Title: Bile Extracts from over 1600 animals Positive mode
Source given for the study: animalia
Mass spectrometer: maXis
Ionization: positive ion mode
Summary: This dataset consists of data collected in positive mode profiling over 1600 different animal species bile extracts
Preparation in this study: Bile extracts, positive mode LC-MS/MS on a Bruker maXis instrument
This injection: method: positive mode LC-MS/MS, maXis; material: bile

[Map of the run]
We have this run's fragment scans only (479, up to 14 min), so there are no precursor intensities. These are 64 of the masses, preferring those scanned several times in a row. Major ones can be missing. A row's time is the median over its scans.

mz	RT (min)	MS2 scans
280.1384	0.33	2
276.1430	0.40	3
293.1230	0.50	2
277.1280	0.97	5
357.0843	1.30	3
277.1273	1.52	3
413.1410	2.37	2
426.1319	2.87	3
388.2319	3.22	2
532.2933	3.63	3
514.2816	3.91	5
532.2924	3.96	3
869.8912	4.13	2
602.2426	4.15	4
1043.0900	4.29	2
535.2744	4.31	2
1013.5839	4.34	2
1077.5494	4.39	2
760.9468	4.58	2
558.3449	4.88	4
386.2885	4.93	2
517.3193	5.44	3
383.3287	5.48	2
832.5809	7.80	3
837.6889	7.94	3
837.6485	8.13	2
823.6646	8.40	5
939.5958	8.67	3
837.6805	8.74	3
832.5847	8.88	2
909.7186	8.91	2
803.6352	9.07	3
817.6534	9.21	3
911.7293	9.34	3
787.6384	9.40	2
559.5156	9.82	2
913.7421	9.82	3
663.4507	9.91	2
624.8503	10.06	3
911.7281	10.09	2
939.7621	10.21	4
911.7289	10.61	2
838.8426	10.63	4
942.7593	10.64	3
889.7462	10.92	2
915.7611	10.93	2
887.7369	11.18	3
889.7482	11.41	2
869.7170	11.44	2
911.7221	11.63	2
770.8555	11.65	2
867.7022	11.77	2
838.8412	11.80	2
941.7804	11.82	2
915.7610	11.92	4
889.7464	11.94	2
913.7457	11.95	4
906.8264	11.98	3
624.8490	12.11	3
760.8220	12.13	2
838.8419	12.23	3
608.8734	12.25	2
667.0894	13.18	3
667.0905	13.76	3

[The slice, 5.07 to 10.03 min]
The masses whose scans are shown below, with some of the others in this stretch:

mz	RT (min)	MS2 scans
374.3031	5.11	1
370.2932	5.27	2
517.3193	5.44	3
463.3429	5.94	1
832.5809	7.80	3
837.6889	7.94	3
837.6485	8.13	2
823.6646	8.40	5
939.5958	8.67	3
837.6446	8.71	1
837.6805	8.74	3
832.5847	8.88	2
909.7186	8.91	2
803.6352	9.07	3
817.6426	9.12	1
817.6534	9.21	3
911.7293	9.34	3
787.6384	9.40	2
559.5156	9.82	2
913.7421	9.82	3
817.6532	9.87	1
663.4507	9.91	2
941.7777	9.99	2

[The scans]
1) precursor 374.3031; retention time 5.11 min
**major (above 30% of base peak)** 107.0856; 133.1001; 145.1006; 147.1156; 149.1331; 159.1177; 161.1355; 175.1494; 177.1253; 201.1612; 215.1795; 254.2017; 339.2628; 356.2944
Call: Assigned product ions: 356.2944 C24H38NO+, 201.1612 C15H21+, 147.1156 C11H15+, 133.1001 C10H13+. Ion formula probably C24H40NO2+. Estimated probability 0.70.
Possible structures (probability):
CC(CCC(N)=O)C1CCC2C3CC=C4CC(O)CCC4(C)C3CCC12C as [M+H]+: 0.18
CC(CCC(N)=O)C1CCC2C3C(O)CC4CC(O)CCC4(C)C3CCC12C as [M+H-H2O]+: 0.05
CC(CCC(N)=O)C1CCC2C3CC(O)C4CC(O)CCC4(C)C3CCC12C as [M+H-H2O]+ (in silico): 0.04
something else: 0.73

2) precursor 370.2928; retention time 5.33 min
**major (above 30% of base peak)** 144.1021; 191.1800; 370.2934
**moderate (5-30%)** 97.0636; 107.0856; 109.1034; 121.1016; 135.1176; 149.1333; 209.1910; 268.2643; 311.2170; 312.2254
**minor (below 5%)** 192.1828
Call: Fragments: 209.1910 C14H25O+, 191.1800 C14H23+, 144.1021 C7H14NO2+, 121.1016 C9H13+. Composition C21H40NO4+; not identified further. Estimated probability 1.00. Likely class: Fatty Acyls.

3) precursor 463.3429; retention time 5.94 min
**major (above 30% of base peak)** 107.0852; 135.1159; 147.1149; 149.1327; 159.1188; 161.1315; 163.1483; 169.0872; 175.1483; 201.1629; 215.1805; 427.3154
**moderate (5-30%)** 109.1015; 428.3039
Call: Assigned ions: 427.3154 C28H43O3+, 215.1805 C16H23+, 201.1629 C15H21+, 175.1483 C13H19+, 161.1315 C12H17+, 147.1149 C11H15+. Level 4: C28H46O5 | [M+H]+.

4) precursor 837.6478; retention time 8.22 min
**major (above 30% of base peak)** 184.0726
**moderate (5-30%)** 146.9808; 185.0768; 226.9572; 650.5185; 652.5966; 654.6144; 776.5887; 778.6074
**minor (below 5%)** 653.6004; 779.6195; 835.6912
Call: Peaks explained: 778.6074 C46H85NO6P+, 776.5887 C46H83NO6P+, 184.0726 C5H15NO4P+. Tentatively the lipid PC O-40:6 (C48H86NO7P, [M+NH4]+). Estimated probability 0.59.

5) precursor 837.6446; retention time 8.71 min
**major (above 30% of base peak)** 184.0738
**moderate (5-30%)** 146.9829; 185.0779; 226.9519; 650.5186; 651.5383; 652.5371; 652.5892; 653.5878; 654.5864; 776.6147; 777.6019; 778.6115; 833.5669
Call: Assigned product ions: 778.6115 C46H85NO6P+, 652.5371 C39H75NO4P+. Tentatively the lipid PC O-40:6 (C48H86NO7P, [M+NH4]+). Estimated probability 0.63.

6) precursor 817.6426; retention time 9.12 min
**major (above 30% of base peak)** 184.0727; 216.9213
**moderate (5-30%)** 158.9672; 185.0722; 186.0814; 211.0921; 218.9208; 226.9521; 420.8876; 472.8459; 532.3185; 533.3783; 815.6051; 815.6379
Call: Fragment formulas: 184.0727 C5H15NO4P+, 158.9672 CH4O7P+. Ion formula probably C45H90N2O8P+.

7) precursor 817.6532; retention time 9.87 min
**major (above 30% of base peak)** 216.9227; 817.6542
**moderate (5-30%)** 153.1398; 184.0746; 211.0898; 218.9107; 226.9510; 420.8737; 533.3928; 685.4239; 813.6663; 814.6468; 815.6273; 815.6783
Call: Ion formula probably C47H91N2NaO5P+. This ion alone may not settle the call.

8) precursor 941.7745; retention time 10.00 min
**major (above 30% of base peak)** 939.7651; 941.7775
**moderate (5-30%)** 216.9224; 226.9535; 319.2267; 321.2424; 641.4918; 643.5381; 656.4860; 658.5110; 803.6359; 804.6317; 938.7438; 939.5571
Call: Ion formula probably C57H106NaO8+. The call may need more than this one scan.

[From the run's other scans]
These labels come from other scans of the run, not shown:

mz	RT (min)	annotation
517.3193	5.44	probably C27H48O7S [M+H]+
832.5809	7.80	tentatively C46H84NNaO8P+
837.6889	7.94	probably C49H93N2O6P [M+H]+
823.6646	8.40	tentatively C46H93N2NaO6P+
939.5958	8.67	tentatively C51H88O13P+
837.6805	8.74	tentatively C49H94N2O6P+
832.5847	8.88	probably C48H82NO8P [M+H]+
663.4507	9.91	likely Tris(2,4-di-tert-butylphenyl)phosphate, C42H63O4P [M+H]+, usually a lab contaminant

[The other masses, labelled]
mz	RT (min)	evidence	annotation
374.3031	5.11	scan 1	tentatively C24H40NO2+
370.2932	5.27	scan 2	C21H40NO4+
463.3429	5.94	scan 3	probably C28H46O5 [M+H]+
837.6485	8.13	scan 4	tentatively PC O-40:6, C48H86NO7P [M+NH4]+
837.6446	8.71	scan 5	tentatively PC O-40:6, C48H86NO7P [M+NH4]+
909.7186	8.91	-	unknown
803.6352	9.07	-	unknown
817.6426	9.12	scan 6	tentatively C45H90N2O8P+
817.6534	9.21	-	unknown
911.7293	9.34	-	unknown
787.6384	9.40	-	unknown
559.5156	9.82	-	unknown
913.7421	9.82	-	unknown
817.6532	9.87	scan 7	tentatively C47H91N2NaO5P+
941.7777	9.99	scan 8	tentatively C57H106NaO8+